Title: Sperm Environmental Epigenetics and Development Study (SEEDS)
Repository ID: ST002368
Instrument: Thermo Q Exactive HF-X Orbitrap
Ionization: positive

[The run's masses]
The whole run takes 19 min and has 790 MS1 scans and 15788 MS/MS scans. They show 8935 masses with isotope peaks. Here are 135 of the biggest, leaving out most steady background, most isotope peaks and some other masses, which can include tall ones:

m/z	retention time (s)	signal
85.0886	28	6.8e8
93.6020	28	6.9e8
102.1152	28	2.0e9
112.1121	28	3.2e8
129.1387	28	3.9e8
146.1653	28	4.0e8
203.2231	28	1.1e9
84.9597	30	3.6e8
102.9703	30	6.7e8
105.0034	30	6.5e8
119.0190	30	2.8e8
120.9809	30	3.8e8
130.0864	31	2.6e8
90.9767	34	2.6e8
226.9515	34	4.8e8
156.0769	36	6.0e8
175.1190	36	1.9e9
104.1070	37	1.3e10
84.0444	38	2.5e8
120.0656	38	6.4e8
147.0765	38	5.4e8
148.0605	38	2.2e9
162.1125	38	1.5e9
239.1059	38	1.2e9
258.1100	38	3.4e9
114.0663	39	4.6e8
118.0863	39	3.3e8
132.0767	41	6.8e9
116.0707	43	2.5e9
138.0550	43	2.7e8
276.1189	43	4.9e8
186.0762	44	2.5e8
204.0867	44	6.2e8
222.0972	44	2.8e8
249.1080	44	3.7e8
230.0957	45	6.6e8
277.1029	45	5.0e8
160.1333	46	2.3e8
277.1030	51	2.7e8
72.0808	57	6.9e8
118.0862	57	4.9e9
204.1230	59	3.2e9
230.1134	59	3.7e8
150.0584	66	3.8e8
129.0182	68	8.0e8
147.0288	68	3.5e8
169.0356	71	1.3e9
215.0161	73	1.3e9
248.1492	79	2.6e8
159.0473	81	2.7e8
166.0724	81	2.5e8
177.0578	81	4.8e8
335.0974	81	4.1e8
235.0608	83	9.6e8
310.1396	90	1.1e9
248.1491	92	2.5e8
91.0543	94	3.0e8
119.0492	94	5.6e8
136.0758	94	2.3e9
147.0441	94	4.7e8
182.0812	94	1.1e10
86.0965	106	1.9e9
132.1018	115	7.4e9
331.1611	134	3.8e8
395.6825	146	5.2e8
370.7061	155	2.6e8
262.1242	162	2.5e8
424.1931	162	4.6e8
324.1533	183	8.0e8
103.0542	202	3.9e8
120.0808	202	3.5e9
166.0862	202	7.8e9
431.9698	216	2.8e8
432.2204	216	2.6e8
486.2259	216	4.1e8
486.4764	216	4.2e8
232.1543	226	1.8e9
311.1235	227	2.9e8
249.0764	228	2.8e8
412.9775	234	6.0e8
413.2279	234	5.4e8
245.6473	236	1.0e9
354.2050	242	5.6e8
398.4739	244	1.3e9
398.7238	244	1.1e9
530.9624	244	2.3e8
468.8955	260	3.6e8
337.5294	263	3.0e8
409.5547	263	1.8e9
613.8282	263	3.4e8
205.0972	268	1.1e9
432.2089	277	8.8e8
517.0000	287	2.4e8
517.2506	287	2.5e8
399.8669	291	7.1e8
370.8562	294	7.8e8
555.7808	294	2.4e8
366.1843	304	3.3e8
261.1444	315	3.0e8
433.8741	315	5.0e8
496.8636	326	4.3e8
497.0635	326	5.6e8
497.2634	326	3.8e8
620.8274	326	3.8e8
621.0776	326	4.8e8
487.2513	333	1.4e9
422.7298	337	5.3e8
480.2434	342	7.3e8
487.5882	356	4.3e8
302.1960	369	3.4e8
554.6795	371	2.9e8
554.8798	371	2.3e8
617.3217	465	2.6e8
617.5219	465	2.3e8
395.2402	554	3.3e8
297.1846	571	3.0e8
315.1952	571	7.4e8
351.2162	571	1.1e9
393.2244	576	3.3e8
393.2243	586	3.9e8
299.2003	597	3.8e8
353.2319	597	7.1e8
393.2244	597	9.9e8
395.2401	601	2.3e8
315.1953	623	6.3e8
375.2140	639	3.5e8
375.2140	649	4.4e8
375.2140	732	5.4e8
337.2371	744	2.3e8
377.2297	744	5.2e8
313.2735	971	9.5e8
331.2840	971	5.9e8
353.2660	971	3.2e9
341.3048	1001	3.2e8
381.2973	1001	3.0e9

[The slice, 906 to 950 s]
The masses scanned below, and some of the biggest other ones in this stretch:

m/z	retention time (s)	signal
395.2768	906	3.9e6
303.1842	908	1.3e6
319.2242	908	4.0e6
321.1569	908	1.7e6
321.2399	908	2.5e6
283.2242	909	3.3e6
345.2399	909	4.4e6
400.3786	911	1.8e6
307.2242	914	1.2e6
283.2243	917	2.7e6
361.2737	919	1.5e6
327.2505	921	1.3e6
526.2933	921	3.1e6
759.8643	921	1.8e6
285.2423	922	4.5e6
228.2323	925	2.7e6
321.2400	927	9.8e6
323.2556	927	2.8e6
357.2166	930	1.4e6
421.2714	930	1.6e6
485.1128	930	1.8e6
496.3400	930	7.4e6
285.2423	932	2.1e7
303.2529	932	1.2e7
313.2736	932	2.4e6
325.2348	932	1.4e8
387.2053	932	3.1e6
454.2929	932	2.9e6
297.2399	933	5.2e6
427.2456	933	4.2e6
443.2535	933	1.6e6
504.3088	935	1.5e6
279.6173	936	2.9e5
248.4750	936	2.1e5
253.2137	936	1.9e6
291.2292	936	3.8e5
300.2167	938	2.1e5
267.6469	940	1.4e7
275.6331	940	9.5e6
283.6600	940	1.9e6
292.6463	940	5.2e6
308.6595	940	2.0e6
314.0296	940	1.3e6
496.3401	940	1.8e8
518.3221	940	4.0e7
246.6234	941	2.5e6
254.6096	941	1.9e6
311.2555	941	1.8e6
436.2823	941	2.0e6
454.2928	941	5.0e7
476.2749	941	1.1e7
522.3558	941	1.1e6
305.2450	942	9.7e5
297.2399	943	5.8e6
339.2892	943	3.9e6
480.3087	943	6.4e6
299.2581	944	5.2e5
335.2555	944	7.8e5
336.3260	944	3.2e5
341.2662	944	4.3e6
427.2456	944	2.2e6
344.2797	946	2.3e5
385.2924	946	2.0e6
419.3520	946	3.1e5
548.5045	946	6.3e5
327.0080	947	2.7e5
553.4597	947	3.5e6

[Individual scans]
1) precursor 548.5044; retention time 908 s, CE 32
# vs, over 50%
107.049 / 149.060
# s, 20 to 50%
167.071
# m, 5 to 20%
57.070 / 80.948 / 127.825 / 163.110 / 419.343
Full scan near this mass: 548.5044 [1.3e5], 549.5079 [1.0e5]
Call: Likely Irganox 1076, CCCCCCCCCCCCCCCCCCOC(=O)CCc1cc(C(C)(C)C)c(O)c(C(C)(C)C)c1 or a close isomer (C35H62O3, [M+NH4]+). Confidence 0.81. Likely class: Fatty Acyls.
Peak formulas, by exact mass: 57.070 C4H9+; 107.049 C7H7O+; 149.060 C9H9O2+; 167.071 C9H11O3+

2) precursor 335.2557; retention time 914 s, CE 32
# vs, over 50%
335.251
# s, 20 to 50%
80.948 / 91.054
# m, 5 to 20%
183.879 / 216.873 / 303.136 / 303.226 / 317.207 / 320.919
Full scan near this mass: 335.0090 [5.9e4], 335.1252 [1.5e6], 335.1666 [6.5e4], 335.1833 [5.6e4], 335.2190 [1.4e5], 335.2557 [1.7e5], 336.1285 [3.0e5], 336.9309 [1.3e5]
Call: Ion formula C19H36NaO3+; adduct and structure open. Another ion of the same compound would help confirm this. The spectrum may be mixed.

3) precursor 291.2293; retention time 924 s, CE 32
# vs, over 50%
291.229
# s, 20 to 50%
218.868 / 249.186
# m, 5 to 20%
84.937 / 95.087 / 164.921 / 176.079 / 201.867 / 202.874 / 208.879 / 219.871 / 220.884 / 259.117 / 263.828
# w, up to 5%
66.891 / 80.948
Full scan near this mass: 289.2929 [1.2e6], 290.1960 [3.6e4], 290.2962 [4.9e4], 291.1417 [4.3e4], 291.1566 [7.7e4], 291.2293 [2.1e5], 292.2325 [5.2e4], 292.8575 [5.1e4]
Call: Ion formula C17H32NaO2+; adduct and structure open. Another ion of the same compound would help confirm this.

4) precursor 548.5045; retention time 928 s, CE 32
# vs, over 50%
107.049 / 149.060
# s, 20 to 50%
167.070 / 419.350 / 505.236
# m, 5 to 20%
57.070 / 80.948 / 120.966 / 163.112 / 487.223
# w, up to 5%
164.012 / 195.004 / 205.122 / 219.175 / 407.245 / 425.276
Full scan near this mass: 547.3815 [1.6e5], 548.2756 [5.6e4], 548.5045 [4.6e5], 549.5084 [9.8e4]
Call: Likely Irganox 1076, CCCCCCCCCCCCCCCCCCOC(=O)CCc1cc(C(C)(C)C)c(O)c(C(C)(C)C)c1 or a close isomer (C35H62O3, [M+NH4]+). Confidence 0.80. Likely class: Fatty Acyls.
Peak formulas, by exact mass: 57.070 C4H9+; 107.049 C7H7O+; 149.060 C9H9O2+; 163.112 C11H15O+; 167.070 C9H11O3+; 219.175 C15H23O+

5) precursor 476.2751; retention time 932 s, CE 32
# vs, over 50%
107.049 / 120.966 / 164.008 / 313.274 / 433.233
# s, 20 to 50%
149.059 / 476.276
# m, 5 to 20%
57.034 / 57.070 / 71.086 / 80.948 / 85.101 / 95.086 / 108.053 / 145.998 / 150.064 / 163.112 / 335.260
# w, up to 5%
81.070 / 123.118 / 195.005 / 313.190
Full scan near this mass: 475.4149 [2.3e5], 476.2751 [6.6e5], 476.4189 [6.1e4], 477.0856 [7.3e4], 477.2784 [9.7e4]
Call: Ion C21H44NNaO7P+, likely [M+Na]+ of C21H44NO7P; structure open. Confidence 0.96. Likely class: Glycerophospholipids.
Peak formulas, by exact mass: 57.034 C3H5O+; 57.070 C4H9+; 71.086 C5H11+; 81.070 C6H9+; 85.101 C6H13+; 95.086 C7H11+; 107.049 C7H7O+; 145.998 C2H6NNaO3P+; 149.059 C9H9O2+; 163.112 C11H15O+; 164.008 C2H8NNaO4P+; 313.190 C15H31NaO3P+; 313.274 C19H37O3+; 433.233 C19H39NaO7P+ (C2H5N lost); 476.276 C21H44NNaO7P+ (precursor)

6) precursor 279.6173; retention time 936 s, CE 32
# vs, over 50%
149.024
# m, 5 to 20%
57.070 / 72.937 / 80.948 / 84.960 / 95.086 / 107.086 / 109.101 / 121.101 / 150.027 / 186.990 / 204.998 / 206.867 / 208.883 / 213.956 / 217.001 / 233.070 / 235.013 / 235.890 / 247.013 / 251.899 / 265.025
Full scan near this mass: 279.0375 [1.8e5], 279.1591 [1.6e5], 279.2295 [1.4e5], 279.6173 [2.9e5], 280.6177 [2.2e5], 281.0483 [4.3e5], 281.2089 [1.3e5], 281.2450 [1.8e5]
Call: Low-mass fragments fit 57.070 C4H9+. The spectrum may be mixed.

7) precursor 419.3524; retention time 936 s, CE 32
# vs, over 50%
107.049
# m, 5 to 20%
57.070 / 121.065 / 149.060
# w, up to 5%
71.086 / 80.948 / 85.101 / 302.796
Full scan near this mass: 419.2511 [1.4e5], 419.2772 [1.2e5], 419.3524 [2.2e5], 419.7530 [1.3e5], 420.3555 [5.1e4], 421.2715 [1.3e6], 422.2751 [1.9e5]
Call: Ion C27H47O3+, likely [M+H]+ of C27H46O3; structure open. Confidence 0.96. Likely class: Fatty Acyls. The spectrum may be mixed.
Possible structures for C27H46O3 [M+H]+ (probability): octadecyl 3-(4-hydroxyphenyl)propanoate, CCCCCCCCCCCCCCCCCCOC(=O)CCc1ccc(O)cc1: 29%; other: 71%
Peak formulas, by exact mass: 57.070 C4H9+; 71.086 C5H11+; 107.049 C7H7O+; 121.065 C8H9O+; 149.060 C9H9O2+

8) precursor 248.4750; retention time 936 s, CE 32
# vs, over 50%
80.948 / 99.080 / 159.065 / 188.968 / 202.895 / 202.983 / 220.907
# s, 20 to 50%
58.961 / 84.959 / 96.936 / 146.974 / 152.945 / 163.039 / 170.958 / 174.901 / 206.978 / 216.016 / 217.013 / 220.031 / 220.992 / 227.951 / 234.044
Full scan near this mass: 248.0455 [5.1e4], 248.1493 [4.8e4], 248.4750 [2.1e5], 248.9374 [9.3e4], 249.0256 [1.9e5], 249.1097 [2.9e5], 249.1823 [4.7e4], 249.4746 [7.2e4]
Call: No confident match or formula. The spectrum may be mixed.

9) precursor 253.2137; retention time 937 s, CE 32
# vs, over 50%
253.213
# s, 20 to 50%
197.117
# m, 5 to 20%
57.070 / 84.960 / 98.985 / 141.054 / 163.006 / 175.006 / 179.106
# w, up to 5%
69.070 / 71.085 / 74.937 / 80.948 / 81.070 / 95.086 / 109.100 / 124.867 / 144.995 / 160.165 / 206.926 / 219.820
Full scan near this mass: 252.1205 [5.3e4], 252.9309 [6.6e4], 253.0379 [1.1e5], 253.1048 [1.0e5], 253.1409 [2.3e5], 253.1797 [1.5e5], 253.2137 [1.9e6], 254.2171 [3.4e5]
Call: Low-mass fragments fit 71.085 C5H11+, 57.070 C4H9+.

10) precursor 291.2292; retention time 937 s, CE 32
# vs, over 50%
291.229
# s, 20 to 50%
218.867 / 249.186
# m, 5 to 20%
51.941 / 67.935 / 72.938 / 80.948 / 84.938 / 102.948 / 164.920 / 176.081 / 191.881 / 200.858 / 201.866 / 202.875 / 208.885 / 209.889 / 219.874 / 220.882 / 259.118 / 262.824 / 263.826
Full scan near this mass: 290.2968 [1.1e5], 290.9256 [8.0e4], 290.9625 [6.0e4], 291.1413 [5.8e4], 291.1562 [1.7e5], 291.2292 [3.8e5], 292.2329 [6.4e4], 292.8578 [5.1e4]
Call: Best ion formula, uncertain: C17H32NaO2+. Another ion of the same compound would help confirm this.

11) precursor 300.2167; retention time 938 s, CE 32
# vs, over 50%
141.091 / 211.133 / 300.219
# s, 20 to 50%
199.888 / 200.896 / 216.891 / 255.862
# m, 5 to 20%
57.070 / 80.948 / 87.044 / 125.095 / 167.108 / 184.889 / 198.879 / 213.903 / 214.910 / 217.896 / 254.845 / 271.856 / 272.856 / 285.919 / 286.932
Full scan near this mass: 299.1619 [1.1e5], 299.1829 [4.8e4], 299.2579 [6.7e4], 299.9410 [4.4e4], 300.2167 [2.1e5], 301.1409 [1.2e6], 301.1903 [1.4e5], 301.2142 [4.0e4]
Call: Low-mass fragments fit 141.091 C8H13O2+, 87.044 C4H7O2+, 57.070 C4H9+.

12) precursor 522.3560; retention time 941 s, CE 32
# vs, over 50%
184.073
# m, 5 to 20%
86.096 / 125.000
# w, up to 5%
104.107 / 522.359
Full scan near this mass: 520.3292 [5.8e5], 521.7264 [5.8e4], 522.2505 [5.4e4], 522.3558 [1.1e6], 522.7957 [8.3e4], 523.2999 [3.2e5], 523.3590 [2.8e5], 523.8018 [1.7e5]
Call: Level 3: LPC 18:1 | C26H52NO7P | [M+H]+. Double-bond position and branching are not determined.
Peak formulas, by exact mass: 86.096 C5H12N+; 125.000 C2H6O4P+; 184.073 C5H15NO4P+; 522.359 C26H53NO7P+ (precursor)

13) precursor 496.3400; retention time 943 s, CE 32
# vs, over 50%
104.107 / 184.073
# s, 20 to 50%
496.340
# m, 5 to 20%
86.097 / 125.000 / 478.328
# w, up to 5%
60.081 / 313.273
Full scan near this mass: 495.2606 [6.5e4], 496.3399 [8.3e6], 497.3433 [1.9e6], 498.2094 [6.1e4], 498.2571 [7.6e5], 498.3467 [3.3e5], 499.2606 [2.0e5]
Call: Lipid: LPC 16:0 (C24H50NO7P, [M+H]+). Branching and the place of the chain on the backbone are not determined.
Peak formulas, by exact mass: 86.097 C5H12N+; 104.107 C5H14NO+; 125.000 C2H6O4P+; 184.073 C5H15NO4P+; 496.340 C24H51NO7P+ (precursor)

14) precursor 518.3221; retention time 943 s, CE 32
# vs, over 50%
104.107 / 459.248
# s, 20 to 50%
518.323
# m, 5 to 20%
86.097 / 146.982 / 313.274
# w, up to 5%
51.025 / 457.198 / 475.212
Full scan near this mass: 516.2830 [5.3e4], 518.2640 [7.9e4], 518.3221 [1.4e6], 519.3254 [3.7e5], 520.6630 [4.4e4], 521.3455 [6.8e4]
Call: Elutes with scan 13, and together they fit one molecule, C24H50NO7P, as [M+H]+ there and [M+Na]+ here. C24H50NO7P, seen as [M+Na]+: LPC 16:0. Branching and the place of the chain on the backbone are not determined.
Peak formulas, by exact mass: 86.097 C5H12N+; 104.107 C5H14NO+; 146.982 C2H5NaO4P+; 313.274 C19H37O3+; 459.248 C21H41NaO7P+ (C3H9N lost); 518.323 C24H50NNaO7P+ (precursor)

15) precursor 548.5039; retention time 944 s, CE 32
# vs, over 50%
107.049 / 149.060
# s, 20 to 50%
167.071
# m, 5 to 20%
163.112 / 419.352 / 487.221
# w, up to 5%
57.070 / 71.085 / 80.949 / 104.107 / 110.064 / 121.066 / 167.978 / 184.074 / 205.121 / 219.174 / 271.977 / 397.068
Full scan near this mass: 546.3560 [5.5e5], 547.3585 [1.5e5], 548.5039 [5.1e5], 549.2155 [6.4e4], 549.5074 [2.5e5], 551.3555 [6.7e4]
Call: Likely Irganox 1076, CCCCCCCCCCCCCCCCCCOC(=O)CCc1cc(C(C)(C)C)c(O)c(C(C)(C)C)c1 or a close isomer (C35H62O3, [M+NH4]+). Confidence 0.81. Likely class: Fatty Acyls.
Peak formulas, by exact mass: 57.070 C4H9+; 107.049 C7H7O+; 121.066 C8H9O+; 149.060 C9H9O2+; 163.112 C11H15O+; 167.071 C9H11O3+; 219.174 C15H23O+; 419.352 C27H47O3+

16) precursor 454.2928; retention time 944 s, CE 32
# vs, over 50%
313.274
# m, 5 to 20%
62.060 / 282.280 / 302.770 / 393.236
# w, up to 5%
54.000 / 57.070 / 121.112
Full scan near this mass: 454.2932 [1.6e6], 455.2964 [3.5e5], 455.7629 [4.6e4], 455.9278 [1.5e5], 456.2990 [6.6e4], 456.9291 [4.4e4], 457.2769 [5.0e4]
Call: Appears at about the same time as scan 5, and the two masses fit one molecule, C21H44NO7P, as [M+Na]+ there and [M+H]+ here. [M+H]+ of LPE 16:0, C21H44NO7P (rule-based lipid annotation).
Peak formulas, by exact mass: 57.070 C4H9+; 62.060 C2H8NO+; 282.280 C18H36NO+; 313.274 C19H37O3+

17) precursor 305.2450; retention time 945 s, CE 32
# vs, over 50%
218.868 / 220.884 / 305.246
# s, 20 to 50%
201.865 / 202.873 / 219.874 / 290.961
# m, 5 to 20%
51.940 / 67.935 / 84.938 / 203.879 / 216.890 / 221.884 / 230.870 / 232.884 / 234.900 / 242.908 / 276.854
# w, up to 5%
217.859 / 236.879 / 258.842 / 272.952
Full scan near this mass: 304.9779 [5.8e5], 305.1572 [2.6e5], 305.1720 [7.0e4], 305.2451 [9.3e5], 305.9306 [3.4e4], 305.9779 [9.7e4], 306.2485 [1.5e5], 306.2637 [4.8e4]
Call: Ion formula C18H34NaO2+; adduct and structure open. Another ion of the same compound would help confirm this. Some main peaks are unassigned, so the spectrum may be mixed. The spectrum may be mixed.

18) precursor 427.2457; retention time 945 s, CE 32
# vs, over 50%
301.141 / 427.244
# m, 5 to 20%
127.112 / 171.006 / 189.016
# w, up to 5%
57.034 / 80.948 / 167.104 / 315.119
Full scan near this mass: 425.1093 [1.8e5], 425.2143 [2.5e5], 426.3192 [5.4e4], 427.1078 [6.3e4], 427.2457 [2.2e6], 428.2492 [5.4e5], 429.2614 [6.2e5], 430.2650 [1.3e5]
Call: Ion C24H36NaO5+, likely [M+Na]+ of C24H36O5; structure open. Confidence 0.87. Likely class: Benzene and substituted derivatives.
Possible structures for C24H36O5 [M+Na]+ (probability): 2-O-octanoyl 1-O-octyl benzene-1,2-dicarboxylate, CCCCCCCCOC(=O)c1ccccc1C(=O)OC(=O)CCCCCCC: 11%; CCCCC(CC)COC(=O)c1ccccc1C(=O)OCC(CC)CCC(C)=O (in silico): 6%; other: 83%
Peak formulas, by exact mass: 57.034 C3H5O+; 127.112 C8H15O+; 189.016 C8H6NaO4+; 301.141 C16H22NaO4+; 315.119 C16H20NaO5+; 427.244 C24H36NaO5+ (precursor)

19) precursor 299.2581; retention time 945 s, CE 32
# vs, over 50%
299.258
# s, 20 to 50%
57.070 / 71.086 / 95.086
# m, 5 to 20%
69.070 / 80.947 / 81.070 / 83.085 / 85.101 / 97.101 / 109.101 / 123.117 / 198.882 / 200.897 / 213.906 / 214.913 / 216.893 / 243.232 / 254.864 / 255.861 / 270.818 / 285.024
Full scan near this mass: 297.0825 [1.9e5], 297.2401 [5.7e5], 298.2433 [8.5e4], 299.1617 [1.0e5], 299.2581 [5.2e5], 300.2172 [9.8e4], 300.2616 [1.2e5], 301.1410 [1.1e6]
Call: Ion formula C18H35O3+; adduct and structure open. Confidence 1.00.
Peak formulas, by exact mass: 57.070 C4H9+; 69.070 C5H9+; 71.086 C5H11+; 81.070 C6H9+; 83.085 C6H11+; 85.101 C6H13+; 95.086 C7H11+; 97.101 C7H13+; 109.101 C8H13+; 123.117 C9H15+; 243.232 C15H31O2+ (C3H4O lost); 299.258 C18H35O3+ (precursor)

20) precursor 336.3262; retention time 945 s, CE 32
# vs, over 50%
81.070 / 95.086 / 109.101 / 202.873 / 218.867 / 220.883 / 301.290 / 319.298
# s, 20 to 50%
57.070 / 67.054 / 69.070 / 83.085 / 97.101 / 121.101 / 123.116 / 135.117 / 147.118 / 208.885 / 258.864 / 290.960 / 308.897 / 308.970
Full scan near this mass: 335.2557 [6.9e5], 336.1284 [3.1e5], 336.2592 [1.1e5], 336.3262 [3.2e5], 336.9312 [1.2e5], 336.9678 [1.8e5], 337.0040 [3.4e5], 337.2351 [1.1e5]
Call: Ion formula C22H42NO+; adduct and structure open. Confidence 0.99. The spectrum may be mixed.
Peak formulas, by exact mass: 57.070 C4H9+; 67.054 C5H7+; 69.070 C5H9+; 81.070 C6H9+; 83.085 C6H11+; 95.086 C7H11+; 97.101 C7H13+; 109.101 C8H13+; 121.101 C9H13+; 123.116 C9H15+; 135.117 C10H15+; 147.118 C11H15+; 301.290 C22H37+ (H2O + NH3 lost)

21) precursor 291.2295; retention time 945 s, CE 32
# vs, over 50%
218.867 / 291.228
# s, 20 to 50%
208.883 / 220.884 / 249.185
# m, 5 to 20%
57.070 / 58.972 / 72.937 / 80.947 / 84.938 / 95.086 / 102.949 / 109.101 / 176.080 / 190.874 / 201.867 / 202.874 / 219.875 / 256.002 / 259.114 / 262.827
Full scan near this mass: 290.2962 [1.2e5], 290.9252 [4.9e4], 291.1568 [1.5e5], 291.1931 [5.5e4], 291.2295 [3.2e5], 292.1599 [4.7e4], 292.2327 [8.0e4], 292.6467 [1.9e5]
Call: Low-mass fragments fit 109.101 C8H13+, 95.086 C7H11+, 57.070 C4H9+. The spectrum may be mixed.

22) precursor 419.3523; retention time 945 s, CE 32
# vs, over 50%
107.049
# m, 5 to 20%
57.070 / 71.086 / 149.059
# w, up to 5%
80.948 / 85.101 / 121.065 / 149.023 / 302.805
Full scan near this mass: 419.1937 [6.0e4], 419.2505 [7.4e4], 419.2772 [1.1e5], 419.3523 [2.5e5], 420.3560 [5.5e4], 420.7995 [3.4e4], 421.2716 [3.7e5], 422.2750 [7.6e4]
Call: Comes out with scan 15, whose fragments include this mass, so it may be a piece broken off in the ion source. From this scan alone: Ion formula C27H47O3+; adduct and structure open. Confidence 1.00. Likely class: Fatty Acyls.
Peak formulas, by exact mass: 57.070 C4H9+; 71.086 C5H11+; 85.101 C6H13+; 107.049 C7H7O+; 121.065 C8H9O+; 149.059 C9H9O2+

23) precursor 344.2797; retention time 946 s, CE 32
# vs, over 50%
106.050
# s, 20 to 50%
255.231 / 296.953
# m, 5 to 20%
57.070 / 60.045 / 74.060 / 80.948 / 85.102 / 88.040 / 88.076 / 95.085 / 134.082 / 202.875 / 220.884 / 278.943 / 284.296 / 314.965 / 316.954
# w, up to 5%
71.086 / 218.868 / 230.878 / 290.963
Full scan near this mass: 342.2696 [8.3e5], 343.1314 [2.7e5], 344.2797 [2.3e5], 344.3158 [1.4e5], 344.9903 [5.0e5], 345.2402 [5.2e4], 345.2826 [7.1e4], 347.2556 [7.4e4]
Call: Ion formula C19H38NO4+; adduct and structure open. Confidence 1.00. Likely class: Carboxylic acids and derivatives.
Peak formulas, by exact mass: 57.070 C4H9+; 60.045 C2H6NO+; 71.086 C5H11+; 74.060 C3H8NO+; 85.102 C6H13+; 88.040 C3H6NO2+; 88.076 C4H10NO+; 95.085 C7H11+; 106.050 C3H8NO3+; 134.082 C5H12NO3+; 255.231 C16H31O2+ (C3H7NO2 lost)

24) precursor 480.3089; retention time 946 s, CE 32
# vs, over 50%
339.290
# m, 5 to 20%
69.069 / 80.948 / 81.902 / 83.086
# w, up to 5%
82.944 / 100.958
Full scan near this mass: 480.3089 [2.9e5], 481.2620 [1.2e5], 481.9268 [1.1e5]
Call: LPE 18:1, C23H46NO7P, [M+H]+; lysophosphatidylethanolamine by its class-specific fragments. The chain is known only by its carbons and double bonds.
Peak formulas, by exact mass: 69.069 C5H9+; 83.086 C6H11+; 339.290 C21H39O3+

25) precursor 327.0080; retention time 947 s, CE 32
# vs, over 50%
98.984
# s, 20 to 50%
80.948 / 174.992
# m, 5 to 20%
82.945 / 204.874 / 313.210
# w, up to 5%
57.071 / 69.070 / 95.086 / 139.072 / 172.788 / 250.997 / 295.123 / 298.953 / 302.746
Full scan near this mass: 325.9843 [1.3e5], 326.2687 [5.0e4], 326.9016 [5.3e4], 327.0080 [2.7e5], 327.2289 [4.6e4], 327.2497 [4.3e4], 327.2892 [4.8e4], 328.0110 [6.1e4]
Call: Ion formula C9H19Cl3O4P+; adduct and structure open. Confidence 0.98. Likely class: Organic phosphoric acids and derivatives.
Possible structures for C9H18Cl3O4P [M+H]+ (probability): Tris(1-chloro-2-propyl)phosphate, CC(CCl)OP(=O)(OC(C)CCl)OC(C)CCl: 28%; bis(1-chloropropan-2-yl) 2-chloropropyl phosphate, CC(Cl)COP(=O)(OC(C)CCl)OC(C)CCl: 5%; Tris(2-chloropropyl) phosphate, CC(Cl)COP(=O)(OCC(C)Cl)OCC(C)Cl: 4%; other: 63%
Peak formulas, by exact mass: 95.086 C7H11+

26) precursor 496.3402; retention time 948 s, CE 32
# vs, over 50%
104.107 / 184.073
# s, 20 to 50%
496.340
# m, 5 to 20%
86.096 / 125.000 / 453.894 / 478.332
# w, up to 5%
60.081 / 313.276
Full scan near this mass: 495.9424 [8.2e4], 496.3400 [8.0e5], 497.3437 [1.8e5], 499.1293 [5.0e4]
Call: [M+H]+ of LPC 16:0, C24H50NO7P (rule-based lipid annotation).
Peak formulas, by exact mass: 86.096 C5H12N+; 104.107 C5H14NO+; 125.000 C2H6O4P+; 184.073 C5H15NO4P+; 496.340 C24H51NO7P+ (precursor)

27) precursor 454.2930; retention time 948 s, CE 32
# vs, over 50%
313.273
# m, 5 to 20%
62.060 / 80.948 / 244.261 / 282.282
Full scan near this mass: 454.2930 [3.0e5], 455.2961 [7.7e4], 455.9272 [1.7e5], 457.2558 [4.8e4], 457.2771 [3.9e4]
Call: This mass peaks at the same time as that of scan 5, and the two masses fit one molecule, C21H44NO7P, as [M+Na]+ there and [M+H]+ here. Fragments are those of a lysophosphatidylethanolamine. Mass fits LPE 16:0, C21H44NO7P, as [M+H]+. Branching and the place of the chain on the backbone are not determined.
Peak formulas, by exact mass: 62.060 C2H8NO+; 313.273 C19H37O3+

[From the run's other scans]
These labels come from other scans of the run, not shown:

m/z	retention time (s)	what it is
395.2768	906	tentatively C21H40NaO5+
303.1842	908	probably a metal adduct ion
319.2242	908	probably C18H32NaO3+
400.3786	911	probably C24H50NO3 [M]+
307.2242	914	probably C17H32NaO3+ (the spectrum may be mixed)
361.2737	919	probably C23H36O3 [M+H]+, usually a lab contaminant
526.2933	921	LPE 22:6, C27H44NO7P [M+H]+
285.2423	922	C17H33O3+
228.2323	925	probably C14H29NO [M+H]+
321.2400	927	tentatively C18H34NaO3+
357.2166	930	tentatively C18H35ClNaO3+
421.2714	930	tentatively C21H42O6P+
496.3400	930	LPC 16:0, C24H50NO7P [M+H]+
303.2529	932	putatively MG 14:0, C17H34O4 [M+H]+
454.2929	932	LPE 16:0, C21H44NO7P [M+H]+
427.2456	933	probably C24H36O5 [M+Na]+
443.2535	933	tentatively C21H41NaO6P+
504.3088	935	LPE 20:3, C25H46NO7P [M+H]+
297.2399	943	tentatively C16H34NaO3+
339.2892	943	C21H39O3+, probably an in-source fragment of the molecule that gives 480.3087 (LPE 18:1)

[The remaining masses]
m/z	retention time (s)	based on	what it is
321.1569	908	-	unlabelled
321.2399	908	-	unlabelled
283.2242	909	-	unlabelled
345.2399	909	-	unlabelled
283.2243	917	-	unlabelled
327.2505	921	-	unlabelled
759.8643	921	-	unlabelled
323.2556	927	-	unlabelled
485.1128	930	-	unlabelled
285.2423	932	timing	probably [M+H-H2O]+ of the molecule that gives 303.2529 (putatively MG 14:0)
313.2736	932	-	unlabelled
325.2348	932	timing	probably [M+Na]+ of the molecule that gives 303.2529 (putatively MG 14:0)
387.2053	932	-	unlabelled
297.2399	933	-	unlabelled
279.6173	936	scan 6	unlabelled
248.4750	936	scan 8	unlabelled
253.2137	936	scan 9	unlabelled
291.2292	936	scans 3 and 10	probably C17H32NaO2+
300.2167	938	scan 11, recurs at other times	unlabelled (perhaps background, or a peak's tail)
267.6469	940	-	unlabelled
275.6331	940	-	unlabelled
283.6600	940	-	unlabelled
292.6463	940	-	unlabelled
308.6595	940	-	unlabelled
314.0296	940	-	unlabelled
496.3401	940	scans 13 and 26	LPC 16:0, C24H50NO7P [M+H]+
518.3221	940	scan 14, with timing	probably [M+Na]+ of the molecule that gives 496.3401 (LPC 16:0)
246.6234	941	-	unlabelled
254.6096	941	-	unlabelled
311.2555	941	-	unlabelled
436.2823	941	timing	probably [M+H-H2O]+ of the molecule that gives 454.2928 (LPE 16:0)
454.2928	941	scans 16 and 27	LPE 16:0, C21H44NO7P [M+H]+
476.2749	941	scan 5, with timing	probably [M+Na]+ of the molecule that gives 454.2928 (LPE 16:0)
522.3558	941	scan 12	LPC 18:1, C26H52NO7P [M+H]+
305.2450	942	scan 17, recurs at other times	probably C18H34NaO2+ (the spectrum may be mixed) (perhaps background, or a peak's tail)
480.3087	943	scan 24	LPE 18:1, C23H46NO7P [M+H]+
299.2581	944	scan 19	C18H35O3+
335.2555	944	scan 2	probably C19H36NaO3+ (the spectrum may be mixed)
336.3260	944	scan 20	C22H42NO+ (the spectrum may be mixed)
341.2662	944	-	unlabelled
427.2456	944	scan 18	probably C24H36O5 [M+Na]+
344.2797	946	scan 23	C19H38NO4+
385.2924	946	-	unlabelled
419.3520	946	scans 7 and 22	probably C27H46O3 [M+H]+ (the spectrum may be mixed)
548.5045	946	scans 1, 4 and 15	likely Irganox 1076 or an isomer, C35H62O3 [M+NH4]+, usually a lab contaminant
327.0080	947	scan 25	C9H19Cl3O4P+
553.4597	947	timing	probably [M+Na]+ of the molecule that gives 548.5045 (likely Irganox 1076 or an isomer), usually a lab contaminant

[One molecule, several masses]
- At 932 s, 3 masses probably come from one molecule, putatively MG 14:0 (C17H34O4): 303.2529 [M+H]+, 325.2348 [M+Na]+ and 285.2423 [M+H-H2O]+.
- At 940 s, 2 masses probably come from one molecule, LPC 16:0 (C24H50NO7P): 496.3401 [M+H]+ and 518.3221 [M+Na]+.
- At 941 s, 3 masses probably come from one molecule, LPE 16:0 (C21H44NO7P): 454.2928 [M+H]+, 476.2749 [M+Na]+ and 436.2823 [M+H-H2O]+.
- At 943 s, 2 masses probably come from one molecule, LPE 18:1 (C23H46NO7P): 480.3087 [M+H]+ and 339.2892 fragment.
- At 946 s, 2 masses probably come from one molecule, likely Irganox 1076 or an isomer (C35H62O3), usually a lab contaminant: 548.5045 [M+NH4]+ and 553.4597 [M+Na]+.